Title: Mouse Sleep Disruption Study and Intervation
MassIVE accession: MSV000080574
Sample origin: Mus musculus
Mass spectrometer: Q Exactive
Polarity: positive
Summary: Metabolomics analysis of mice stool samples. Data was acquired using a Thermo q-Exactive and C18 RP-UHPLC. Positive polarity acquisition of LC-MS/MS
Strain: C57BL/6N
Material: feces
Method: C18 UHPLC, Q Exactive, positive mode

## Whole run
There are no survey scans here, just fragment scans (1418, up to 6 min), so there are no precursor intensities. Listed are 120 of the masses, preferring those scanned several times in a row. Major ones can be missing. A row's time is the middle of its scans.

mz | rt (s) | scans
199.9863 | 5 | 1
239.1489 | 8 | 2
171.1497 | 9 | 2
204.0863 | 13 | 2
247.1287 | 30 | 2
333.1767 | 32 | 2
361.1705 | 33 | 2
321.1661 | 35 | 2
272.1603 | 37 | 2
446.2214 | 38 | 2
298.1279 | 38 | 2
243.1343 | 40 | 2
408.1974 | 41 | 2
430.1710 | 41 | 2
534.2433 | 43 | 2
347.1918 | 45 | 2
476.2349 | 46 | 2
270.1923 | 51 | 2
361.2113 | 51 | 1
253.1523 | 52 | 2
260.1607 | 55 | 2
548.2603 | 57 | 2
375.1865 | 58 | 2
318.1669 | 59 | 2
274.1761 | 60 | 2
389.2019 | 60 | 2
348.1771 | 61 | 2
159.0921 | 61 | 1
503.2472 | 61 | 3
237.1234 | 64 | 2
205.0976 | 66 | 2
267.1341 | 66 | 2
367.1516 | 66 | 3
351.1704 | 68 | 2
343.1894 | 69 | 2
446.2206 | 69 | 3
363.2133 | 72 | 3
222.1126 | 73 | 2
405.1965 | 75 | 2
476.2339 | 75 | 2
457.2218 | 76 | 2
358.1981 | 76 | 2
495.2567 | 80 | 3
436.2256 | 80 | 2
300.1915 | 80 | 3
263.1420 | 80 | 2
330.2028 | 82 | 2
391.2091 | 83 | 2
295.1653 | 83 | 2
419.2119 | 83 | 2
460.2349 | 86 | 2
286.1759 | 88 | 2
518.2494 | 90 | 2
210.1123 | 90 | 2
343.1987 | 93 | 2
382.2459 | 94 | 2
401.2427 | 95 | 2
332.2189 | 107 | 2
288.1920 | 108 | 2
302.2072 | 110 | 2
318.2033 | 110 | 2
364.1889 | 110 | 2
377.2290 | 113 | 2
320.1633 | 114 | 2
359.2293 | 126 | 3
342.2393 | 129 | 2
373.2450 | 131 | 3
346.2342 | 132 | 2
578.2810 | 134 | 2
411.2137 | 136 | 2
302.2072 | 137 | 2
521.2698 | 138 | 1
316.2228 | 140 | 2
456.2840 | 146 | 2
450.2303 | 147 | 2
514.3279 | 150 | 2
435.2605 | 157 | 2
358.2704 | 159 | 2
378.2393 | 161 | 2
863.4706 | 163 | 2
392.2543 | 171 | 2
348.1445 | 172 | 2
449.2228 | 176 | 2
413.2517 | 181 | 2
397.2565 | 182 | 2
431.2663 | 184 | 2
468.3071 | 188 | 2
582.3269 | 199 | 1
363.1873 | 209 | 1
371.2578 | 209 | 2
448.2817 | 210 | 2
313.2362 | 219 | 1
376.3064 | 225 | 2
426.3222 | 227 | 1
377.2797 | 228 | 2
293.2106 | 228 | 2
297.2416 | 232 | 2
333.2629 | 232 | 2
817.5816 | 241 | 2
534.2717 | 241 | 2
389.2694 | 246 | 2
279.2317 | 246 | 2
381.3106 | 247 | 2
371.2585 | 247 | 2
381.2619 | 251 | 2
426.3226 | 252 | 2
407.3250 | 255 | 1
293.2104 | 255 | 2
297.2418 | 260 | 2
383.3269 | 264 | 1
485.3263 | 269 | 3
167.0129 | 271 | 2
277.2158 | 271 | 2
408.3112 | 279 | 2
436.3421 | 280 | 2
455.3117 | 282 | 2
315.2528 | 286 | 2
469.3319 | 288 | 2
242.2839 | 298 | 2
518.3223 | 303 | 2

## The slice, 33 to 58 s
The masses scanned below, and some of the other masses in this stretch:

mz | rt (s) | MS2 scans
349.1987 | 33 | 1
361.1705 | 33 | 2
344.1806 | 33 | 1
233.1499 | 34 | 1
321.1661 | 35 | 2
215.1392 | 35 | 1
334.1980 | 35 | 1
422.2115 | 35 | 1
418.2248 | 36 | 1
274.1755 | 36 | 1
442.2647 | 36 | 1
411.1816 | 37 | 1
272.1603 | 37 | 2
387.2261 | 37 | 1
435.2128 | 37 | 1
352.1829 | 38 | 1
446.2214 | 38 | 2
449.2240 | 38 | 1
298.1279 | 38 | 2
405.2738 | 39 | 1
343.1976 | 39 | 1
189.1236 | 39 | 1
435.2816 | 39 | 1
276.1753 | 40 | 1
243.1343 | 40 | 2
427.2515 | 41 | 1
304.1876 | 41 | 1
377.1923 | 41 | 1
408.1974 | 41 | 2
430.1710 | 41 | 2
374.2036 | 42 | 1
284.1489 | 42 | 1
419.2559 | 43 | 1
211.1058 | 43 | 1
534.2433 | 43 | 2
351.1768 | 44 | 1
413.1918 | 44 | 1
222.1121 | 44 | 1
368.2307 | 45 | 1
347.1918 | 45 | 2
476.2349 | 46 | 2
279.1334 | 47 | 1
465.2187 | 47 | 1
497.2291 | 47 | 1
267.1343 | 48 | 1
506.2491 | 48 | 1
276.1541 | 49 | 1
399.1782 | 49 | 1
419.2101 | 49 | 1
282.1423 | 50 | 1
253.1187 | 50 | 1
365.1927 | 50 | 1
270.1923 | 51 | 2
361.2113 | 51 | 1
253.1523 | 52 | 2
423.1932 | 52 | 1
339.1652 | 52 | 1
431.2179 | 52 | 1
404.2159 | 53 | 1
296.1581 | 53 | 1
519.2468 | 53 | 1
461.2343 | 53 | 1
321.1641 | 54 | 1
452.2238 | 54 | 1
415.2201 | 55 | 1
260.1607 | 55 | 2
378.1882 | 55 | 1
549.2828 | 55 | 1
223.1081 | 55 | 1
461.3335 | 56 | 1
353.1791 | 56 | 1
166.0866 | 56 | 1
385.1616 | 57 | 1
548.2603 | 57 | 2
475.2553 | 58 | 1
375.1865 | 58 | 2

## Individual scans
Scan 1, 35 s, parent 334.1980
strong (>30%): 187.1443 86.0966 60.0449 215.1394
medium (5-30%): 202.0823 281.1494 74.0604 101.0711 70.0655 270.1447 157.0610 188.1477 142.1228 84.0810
[M+H]+ of C14H27N3O6; a weak lead is Leu-Thr-Thr, CC(C)CC(N)C(=O)NC(C(=O)NC(C(=O)O)C(C)O)C(C)O or something close to it. Confidence 0.51.
Annotated peaks: 60.0449 C2H6NO+; 70.0655 C4H8N+; 74.0604 C3H8NO+; 84.0810 C5H10N+; 86.0966 C5H12N+; 101.0711 C4H9N2O+; 142.1228 C8H16NO+ (loss of C6H12N2O5); 157.0610 C6H9N2O3+ (loss of C8H19NO3); 187.1443 C9H19N2O2+ (loss of C5H9NO4); 202.0823 C7H12N3O4+ (loss of C7H16O2); 215.1394 C10H19N2O3+ (loss of C4H9NO3); 270.1447 C12H20N3O4+; 281.1494 C14H21N2O4+ (loss of 2 H2O + NH3)
Chance of each structure for C14H27N3O6 [M+H]+: Leu-Thr-Thr, CC(C)CC(N)C(=O)NC(C(=O)NC(C(=O)O)C(C)O)C(C)O: 28%; Ile-Thr-Thr, CCC(C)C(N)C(=O)NC(C(=O)NC(C(=O)O)C(C)O)C(C)O: 8%; something else: 64%

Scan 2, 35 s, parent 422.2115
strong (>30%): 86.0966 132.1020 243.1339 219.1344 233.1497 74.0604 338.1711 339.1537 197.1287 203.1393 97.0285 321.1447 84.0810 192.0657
Fragments with one fitting formula: 86.0966 C5H12N+, 84.0810 C5H10N+, 74.0604 C3H8NO+.

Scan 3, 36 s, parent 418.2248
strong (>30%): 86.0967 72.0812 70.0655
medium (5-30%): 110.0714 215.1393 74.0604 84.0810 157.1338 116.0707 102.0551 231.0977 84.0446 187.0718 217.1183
Fragments with one fitting formula: 116.0707 C5H10NO2+, 102.0551 C4H8NO2+, 86.0967 C5H12N+, 84.0810 C5H10N+, 84.0446 C4H6NO+, 74.0604 C3H8NO+, 72.0812 C4H10N+, 70.0655 C4H8N+.

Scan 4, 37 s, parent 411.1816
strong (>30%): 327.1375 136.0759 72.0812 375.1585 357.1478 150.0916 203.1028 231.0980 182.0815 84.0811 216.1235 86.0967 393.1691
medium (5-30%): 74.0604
Fragments with one fitting formula: 86.0967 C5H12N+, 84.0811 C5H10N+, 74.0604 C3H8NO+, 72.0812 C4H10N+.

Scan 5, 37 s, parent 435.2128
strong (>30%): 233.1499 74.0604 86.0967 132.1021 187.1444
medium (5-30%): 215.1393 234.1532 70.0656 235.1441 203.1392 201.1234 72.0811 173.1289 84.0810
Best ion formula, uncertain: C22H31N2O7+. Confidence 0.55.
Annotated peaks: 70.0656 C4H8N+; 72.0811 C4H10N+; 74.0604 C3H8NO+; 84.0810 C5H10N+; 86.0967 C5H12N+; 132.1021 C6H14NO2+; 173.1289 C8H17N2O2+; 187.1444 C9H19N2O2+; 201.1234 C9H17N2O3+; 203.1392 C9H19N2O3+; 215.1393 C10H19N2O3+; 233.1499 C10H21N2O4+; 235.1441 C13H19N2O2+

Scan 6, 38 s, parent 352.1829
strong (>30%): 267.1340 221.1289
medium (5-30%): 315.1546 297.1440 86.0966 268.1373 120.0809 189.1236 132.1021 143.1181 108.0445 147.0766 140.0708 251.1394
Fragments with one fitting formula: 147.0766 C5H11N2O3+, 86.0966 C5H12N+. Ranked ion formulas (unconfirmed): C12H26N5O7+ 0.18.

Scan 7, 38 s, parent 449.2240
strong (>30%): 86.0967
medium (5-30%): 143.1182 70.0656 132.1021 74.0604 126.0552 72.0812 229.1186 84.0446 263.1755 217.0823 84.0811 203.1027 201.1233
C18H33N4O9+; most likely C18H32N4O9 as [M+H]+. No structure assigned. This scan alone may not settle the call. Confidence 0.92.
Annotated peaks: 70.0656 C4H8N+; 72.0812 C4H10N+; 74.0604 C3H8NO+; 84.0446 C4H6NO+; 84.0811 C5H10N+; 86.0967 C5H12N+; 126.0552 C6H8NO2+; 132.1021 C6H14NO2+; 143.1182 C7H15N2O+; 201.1233 C9H17N2O3+; 203.1027 C8H15N2O4+; 217.0823 C8H13N2O5+; 229.1186 C10H17N2O4+; 263.1755 C15H23N2O2+ (loss of C3H10N2O7)

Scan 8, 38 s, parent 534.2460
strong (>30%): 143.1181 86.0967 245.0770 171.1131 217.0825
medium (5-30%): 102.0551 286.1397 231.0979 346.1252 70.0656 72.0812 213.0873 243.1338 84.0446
Fragments with one fitting formula: 102.0551 C4H8NO2+, 86.0967 C5H12N+, 84.0446 C4H6NO+, 72.0812 C4H10N+, 70.0656 C4H8N+.

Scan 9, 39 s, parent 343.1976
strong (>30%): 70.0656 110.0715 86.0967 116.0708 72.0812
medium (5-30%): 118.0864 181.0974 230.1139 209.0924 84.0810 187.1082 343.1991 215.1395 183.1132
[M+H]+ of C15H26N4O5; a weak lead is Leu-Asn-Pro, CC(C)CC(N)C(=O)NC(CC(N)=O)C(=O)N1CCCC1C(=O)O or something close to it. Confidence 0.51.
Annotated peaks: 70.0656 C4H8N+; 72.0812 C4H10N+; 84.0810 C5H10N+; 86.0967 C5H12N+; 110.0715 C5H8N3+; 116.0708 C5H10NO2+; 118.0864 C5H12NO2+; 181.0974 C9H13N2O2+ (loss of C6H14N2O3); 183.1132 C9H15N2O2+ (loss of C6H12N2O3); 187.1082 C8H15N2O3+ (loss of C7H12N2O2); 209.0924 C10H13N2O3+ (loss of C5H14N2O2); 215.1395 C10H19N2O3+ (loss of C5H8N2O2); 230.1139 C9H16N3O4+ (loss of C6H11NO); 343.1991 C15H27N4O5+ (precursor)
Chance of each structure for C15H26N4O5 [M+H]+: Leu-Asn-Pro, CC(C)CC(N)C(=O)NC(CC(N)=O)C(=O)N1CCCC1C(=O)O: 38%; Ile-Asn-Pro, CCC(C)C(N)C(=O)NC(CC(N)=O)C(=O)N1CCCC1C(=O)O: 7%; something else: 55%

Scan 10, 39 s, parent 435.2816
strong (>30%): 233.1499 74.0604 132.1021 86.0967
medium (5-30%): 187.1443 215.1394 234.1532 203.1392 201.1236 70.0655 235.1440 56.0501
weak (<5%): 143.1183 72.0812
Fragments with one fitting formula: 86.0967 C5H12N+, 74.0604 C3H8NO+, 70.0655 C4H8N+, 56.0501 C3H6N+. Ranked ion formulas (unconfirmed): C19H39N4O7+ 0.30.

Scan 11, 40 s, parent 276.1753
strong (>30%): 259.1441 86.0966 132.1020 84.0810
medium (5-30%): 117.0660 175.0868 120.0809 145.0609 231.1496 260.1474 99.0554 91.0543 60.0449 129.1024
Fragments with one fitting formula: 117.0660 C4H9N2O2+, 99.0554 C4H7N2O+, 91.0543 C7H7+, 86.0966 C5H12N+, 84.0810 C5H10N+, 60.0449 C2H6NO+.

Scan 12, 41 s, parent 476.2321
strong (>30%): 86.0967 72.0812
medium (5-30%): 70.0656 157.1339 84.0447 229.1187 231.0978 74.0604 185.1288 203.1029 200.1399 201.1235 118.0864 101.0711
Best ion formula, uncertain: C19H34N5O9+. This scan alone may not settle the call. Confidence 0.62.
Annotated peaks: 70.0656 C4H8N+; 72.0812 C4H10N+; 74.0604 C3H8NO+; 84.0447 C4H6NO+; 86.0967 C5H12N+; 101.0711 C4H9N2O+; 118.0864 C5H12NO2+; 157.1339 C8H17N2O+; 185.1288 C9H17N2O2+; 200.1399 C9H18N3O2+; 201.1235 C9H17N2O3+; 203.1029 C8H15N2O4+; 229.1187 C10H17N2O4+; 231.0978 C9H15N2O5+

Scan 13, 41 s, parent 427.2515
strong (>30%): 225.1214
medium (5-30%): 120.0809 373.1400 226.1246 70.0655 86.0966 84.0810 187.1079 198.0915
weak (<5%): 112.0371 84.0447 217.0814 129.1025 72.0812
Best ion formula, uncertain: C18H36N4NaO6+. Another ion of the same compound would help confirm this. Confidence 0.79.
Annotated peaks: 70.0655 C4H8N+; 84.0447 C4H6NO+; 84.0810 C5H10N+; 86.0966 C5H12N+; 112.0371 C3H7NNaO2+; 187.1079 C8H15N2O3+; 198.0915 C13H12NO+; 225.1214 C9H18N2NaO3+

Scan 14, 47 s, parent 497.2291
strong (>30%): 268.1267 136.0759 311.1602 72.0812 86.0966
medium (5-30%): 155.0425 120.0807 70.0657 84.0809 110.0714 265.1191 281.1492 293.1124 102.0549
Fragments with one fitting formula: 102.0549 C4H8NO2+, 86.0966 C5H12N+, 84.0809 C5H10N+, 72.0812 C4H10N+, 70.0657 C4H8N+. Ranked ion formulas (unconfirmed): C27H33N2O7+ 0.27.

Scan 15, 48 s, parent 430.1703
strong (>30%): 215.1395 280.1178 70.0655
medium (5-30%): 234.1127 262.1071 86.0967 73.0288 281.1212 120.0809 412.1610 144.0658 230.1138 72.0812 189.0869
C19H28NO10+; most likely C19H27NO10 as [M+H]+. No structure assigned. Confidence 0.96.
Annotated peaks: 70.0655 C4H8N+; 72.0812 C4H10N+; 73.0288 C3H5O2+; 86.0967 C5H12N+; 144.0658 C6H10NO3+; 234.1127 C13H16NO3+ (loss of C6H12O7); 262.1071 C14H16NO4+ (loss of C5H12O6); 280.1178 C14H18NO5+ (loss of C5H10O5); 412.1610 C19H26NO9+ (loss of H2O)

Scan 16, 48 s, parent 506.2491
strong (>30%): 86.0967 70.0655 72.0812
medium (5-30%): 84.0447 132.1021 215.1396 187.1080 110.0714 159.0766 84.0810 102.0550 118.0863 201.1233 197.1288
Fragments with one fitting formula: 159.0766 C6H11N2O3+, 118.0863 C5H12NO2+, 102.0550 C4H8NO2+, 86.0967 C5H12N+, 84.0810 C5H10N+, 84.0447 C4H6NO+, 72.0812 C4H10N+, 70.0655 C4H8N+. Ranked ion formulas (unconfirmed): C25H36N3O8+ 0.11.

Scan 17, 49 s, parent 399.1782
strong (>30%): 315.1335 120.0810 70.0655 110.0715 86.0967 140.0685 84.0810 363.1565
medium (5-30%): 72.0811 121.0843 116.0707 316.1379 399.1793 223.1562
Precursor loses 2 H2O to 363.1565. Fragments with one fitting formula: 116.0707 C5H10NO2+, 86.0967 C5H12N+, 84.0810 C5H10N+, 72.0811 C4H10N+, 70.0655 C4H8N+.

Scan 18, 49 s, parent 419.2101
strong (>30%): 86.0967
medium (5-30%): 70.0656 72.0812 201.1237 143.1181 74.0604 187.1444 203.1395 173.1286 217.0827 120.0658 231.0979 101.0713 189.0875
Fragments with one fitting formula: 101.0713 C4H9N2O+, 86.0967 C5H12N+, 74.0604 C3H8NO+, 72.0812 C4H10N+, 70.0656 C4H8N+.

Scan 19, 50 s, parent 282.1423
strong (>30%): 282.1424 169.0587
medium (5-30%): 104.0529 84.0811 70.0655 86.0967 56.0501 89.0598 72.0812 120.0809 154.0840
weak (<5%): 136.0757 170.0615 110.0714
C11H21N3NaO4+; most likely C11H21N3O4 as [M+Na]+. No structure assigned. Confidence 0.78.
Annotated peaks: 56.0501 C3H6N+; 70.0655 C4H8N+; 72.0812 C4H10N+; 84.0811 C5H10N+ (loss of C6H11N2NaO4); 86.0967 C5H12N+ (loss of C6H9N2NaO4); 89.0598 C4H9O2+ (loss of C7H12N3NaO2); 110.0714 C5H8N3+ (loss of C6H13NaO4); 136.0757 C8H10NO+; 154.0840 C6H13NNaO2+ (loss of C5H8N2O2); 169.0587 C5H10N2NaO3+ (loss of C6H11NO); 282.1424 C11H21N3NaO4+ (precursor)

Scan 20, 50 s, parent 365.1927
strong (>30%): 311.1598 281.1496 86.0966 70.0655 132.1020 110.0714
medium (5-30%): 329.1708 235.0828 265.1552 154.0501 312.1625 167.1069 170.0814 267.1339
C15H29N2O8+; most likely C15H28N2O8 as [M+H]+. No structure assigned. Confidence 0.76.
Annotated peaks: 70.0655 C4H8N+; 86.0966 C5H12N+; 132.1020 C6H14NO2+; 154.0501 C7H8NO3+; 167.1069 C10H15O2+ (loss of C5H14N2O6); 170.0814 C8H12NO3+ (loss of C7H17NO5); 235.0828 C9H15O7+ (loss of C6H14N2O); 265.1552 C14H21N2O3+; 267.1339 C13H19N2O4+; 281.1496 C14H21N2O4+; 311.1598 C15H23N2O5+ (loss of 3 H2O); 329.1708 C15H25N2O6+ (loss of 2 H2O)

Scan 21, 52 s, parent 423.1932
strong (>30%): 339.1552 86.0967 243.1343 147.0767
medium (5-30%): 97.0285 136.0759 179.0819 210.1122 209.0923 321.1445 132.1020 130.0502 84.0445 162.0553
Fragments with one fitting formula: 147.0767 C5H11N2O3+, 130.0502 C5H8NO3+, 86.0967 C5H12N+, 84.0445 C4H6NO+.

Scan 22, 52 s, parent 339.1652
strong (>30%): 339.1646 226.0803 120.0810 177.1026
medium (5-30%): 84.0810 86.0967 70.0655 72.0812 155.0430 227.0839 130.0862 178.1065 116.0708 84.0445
C13H24N4NaO5+; most likely C13H24N4O5 as [M+Na]+. No structure assigned. Confidence 0.74.
Annotated peaks: 70.0655 C4H8N+; 72.0812 C4H10N+; 84.0445 C4H6NO+; 84.0810 C5H10N+; 86.0967 C5H12N+; 116.0708 C5H10NO2+; 130.0862 C6H12NO2+; 155.0430 C4H8N2NaO3+ (loss of C9H16N2O2); 177.1026 C10H13N2O+; 226.0803 C7H13N3NaO4+ (loss of C6H11NO); 339.1646 C13H24N4NaO5+ (precursor)

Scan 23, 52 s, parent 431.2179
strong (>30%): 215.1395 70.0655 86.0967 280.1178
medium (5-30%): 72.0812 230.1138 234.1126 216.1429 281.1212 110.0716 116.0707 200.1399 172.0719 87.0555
Fragments with one fitting formula: 116.0707 C5H10NO2+, 87.0555 C3H7N2O+, 86.0967 C5H12N+, 72.0812 C4H10N+, 70.0655 C4H8N+.

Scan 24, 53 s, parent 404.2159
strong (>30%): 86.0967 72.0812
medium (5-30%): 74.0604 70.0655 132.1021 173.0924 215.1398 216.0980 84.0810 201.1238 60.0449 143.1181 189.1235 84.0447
Fragments with one fitting formula: 86.0967 C5H12N+, 84.0810 C5H10N+, 84.0447 C4H6NO+, 74.0604 C3H8NO+, 72.0812 C4H10N+, 70.0655 C4H8N+, 60.0449 C2H6NO+. Ranked ion formulas (unconfirmed): C21H30N3O5+ 0.21.

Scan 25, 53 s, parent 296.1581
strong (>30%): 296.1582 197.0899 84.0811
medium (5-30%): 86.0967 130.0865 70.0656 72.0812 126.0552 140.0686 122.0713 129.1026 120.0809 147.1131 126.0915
C12H23N3NaO4+; most likely C12H23N3O4 as [M+Na]+. No structure assigned. Confidence 0.74.
Annotated peaks: 70.0656 C4H8N+; 72.0812 C4H10N+; 84.0811 C5H10N+; 86.0967 C5H12N+; 122.0713 C6H8N3+; 126.0552 C6H8NO2+ (loss of C6H15N2NaO2); 126.0915 C7H12NO+ (loss of C5H11N2NaO3); 129.1026 C6H13N2O+ (loss of C6H10NNaO3); 130.0865 C6H12NO2+ (loss of C6H11N2NaO2); 140.0686 C5H11NNaO2+ (loss of C7H12N2O2); 147.1131 C6H15N2O2+ (loss of C6H8NNaO2); 197.0899 C7H14N2NaO3+ (loss of C5H9NO); 296.1582 C12H23N3NaO4+ (precursor)

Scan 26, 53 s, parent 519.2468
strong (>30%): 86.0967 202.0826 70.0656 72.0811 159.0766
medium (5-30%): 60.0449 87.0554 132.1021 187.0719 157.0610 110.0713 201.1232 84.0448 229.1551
Fragments with one fitting formula: 159.0766 C6H11N2O3+, 157.0610 C6H9N2O3+, 110.0713 C5H8N3+, 87.0554 C3H7N2O+, 86.0967 C5H12N+, 84.0448 C4H6NO+, 72.0811 C4H10N+, 70.0656 C4H8N+, 60.0449 C2H6NO+.

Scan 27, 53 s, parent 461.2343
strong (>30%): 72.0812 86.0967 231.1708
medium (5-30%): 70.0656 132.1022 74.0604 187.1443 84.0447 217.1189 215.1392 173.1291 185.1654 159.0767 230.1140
Fragments with one fitting formula: 159.0767 C6H11N2O3+, 132.1022 C6H14NO2+, 86.0967 C5H12N+, 84.0447 C4H6NO+, 74.0604 C3H8NO+, 72.0812 C4H10N+, 70.0656 C4H8N+.

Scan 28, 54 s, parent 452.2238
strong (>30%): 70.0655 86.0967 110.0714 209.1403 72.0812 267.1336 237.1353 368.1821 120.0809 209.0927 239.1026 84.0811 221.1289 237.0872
Fragments with one fitting formula: 86.0967 C5H12N+, 84.0811 C5H10N+, 72.0812 C4H10N+, 70.0655 C4H8N+.

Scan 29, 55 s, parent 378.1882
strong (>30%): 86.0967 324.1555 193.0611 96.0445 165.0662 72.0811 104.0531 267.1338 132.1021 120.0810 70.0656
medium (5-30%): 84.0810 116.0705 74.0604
Precursor loses 3 H2O to 324.1555. Fragments with one fitting formula: 116.0705 C5H10NO2+, 86.0967 C5H12N+, 84.0810 C5H10N+, 74.0604 C3H8NO+, 72.0811 C4H10N+, 70.0656 C4H8N+.

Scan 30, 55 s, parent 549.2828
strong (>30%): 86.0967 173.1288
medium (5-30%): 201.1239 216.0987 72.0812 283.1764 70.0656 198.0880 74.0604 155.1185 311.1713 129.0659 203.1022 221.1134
Fragments with one fitting formula: 155.1185 C8H15N2O+, 129.0659 C5H9N2O2+, 86.0967 C5H12N+, 74.0604 C3H8NO+, 72.0812 C4H10N+, 70.0656 C4H8N+.

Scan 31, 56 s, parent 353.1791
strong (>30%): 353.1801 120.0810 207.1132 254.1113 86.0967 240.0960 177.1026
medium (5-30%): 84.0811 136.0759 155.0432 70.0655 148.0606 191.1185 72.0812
C14H26N4NaO5+; most likely C14H26N4O5 as [M+Na]+. No structure assigned. Another ion of the same compound would help confirm this. Confidence 0.79.
Annotated peaks: 70.0655 C4H8N+; 72.0812 C4H10N+; 84.0811 C5H10N+; 86.0967 C5H12N+; 136.0759 C8H10NO+; 148.0606 C5H10NO4+; 155.0432 C4H8N2NaO3+ (loss of C10H18N2O2); 177.1026 C10H13N2O+; 191.1185 C11H15N2O+; 207.1132 C11H15N2O2+; 240.0960 C8H15N3NaO4+ (loss of C6H11NO); 254.1113 C9H17N3NaO4+ (loss of C5H9NO); 353.1801 C14H26N4NaO5+ (precursor)

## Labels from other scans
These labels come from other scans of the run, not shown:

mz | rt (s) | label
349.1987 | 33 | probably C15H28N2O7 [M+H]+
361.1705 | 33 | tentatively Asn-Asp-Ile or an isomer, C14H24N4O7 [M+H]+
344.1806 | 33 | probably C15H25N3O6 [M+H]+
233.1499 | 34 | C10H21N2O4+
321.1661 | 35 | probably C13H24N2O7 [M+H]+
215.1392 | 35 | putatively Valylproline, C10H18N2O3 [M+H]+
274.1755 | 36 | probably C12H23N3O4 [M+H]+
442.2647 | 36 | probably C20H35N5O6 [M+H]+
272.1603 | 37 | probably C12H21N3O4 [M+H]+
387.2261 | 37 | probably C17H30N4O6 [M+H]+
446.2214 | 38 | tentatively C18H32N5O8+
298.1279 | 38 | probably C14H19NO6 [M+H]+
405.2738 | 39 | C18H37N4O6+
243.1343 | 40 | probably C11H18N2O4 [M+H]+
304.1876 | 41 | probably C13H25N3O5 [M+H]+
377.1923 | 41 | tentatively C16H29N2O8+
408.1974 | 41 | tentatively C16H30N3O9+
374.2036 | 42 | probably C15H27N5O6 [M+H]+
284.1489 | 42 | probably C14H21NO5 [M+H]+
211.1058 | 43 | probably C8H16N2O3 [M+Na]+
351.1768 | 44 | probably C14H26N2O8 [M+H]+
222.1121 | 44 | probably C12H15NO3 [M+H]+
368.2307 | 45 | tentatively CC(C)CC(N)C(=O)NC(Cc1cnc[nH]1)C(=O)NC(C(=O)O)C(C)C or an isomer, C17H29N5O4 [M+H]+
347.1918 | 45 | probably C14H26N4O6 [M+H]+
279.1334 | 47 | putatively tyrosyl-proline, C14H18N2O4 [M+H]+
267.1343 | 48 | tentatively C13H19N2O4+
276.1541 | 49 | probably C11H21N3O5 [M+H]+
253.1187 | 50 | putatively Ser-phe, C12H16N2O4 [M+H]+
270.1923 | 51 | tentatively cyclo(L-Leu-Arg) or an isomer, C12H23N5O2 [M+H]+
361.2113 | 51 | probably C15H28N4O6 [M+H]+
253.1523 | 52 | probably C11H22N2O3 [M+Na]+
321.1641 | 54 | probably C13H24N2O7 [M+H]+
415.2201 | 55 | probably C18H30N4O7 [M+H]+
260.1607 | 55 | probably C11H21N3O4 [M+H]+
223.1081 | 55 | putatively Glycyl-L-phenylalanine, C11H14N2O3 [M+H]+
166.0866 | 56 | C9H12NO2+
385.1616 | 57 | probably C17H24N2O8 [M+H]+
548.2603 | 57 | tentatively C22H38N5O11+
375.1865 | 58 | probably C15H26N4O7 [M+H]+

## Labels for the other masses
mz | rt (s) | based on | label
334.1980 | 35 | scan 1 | tentatively Leu-Thr-Thr or an isomer, C14H27N3O6 [M+H]+
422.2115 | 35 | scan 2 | no label
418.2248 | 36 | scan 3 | no label
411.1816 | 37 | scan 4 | no label
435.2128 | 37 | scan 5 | tentatively C22H31N2O7+
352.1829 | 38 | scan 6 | no label
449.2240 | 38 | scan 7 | probably C18H32N4O9 [M+H]+
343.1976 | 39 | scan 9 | tentatively Leu-Asn-Pro or an isomer, C15H26N4O5 [M+H]+
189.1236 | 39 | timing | probably [M+H]+ of the molecule that gives 211.1058 (C8H16N2O3)
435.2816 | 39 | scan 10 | no label
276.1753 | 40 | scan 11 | no label
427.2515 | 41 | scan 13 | tentatively C18H36N4NaO6+
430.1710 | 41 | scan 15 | probably C19H27NO10 [M+H]+
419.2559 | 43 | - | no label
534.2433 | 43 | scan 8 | no label
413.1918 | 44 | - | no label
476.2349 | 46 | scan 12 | tentatively C19H34N5O9+
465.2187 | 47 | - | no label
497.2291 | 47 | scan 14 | no label
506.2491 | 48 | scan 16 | no label
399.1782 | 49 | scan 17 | no label
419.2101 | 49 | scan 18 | no label
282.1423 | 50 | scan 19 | probably C11H21N3O4 [M+Na]+
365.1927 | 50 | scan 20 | probably C15H28N2O8 [M+H]+
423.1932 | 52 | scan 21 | no label
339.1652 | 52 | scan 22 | probably C13H24N4O5 [M+Na]+
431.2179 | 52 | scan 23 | no label
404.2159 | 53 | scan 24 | no label
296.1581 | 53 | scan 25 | probably C12H23N3O4 [M+Na]+
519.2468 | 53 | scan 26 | no label
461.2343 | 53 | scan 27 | no label
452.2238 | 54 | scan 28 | no label
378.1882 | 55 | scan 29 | no label
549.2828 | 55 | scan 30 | no label
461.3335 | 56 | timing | probably [2M+H]+ of the molecule that gives 253.1523 (C11H22N2O3)
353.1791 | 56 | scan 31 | probably C14H26N4O5 [M+Na]+
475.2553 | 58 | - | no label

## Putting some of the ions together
- At 43 s, 2 masses probably come from one molecule, C8H16N2O3: 211.1058 [M+Na]+ and 189.1236 [M+H]+.
- At 52 s, 2 masses probably come from one molecule, C11H22N2O3: 253.1523 [M+Na]+ and 461.3335 [2M+H]+.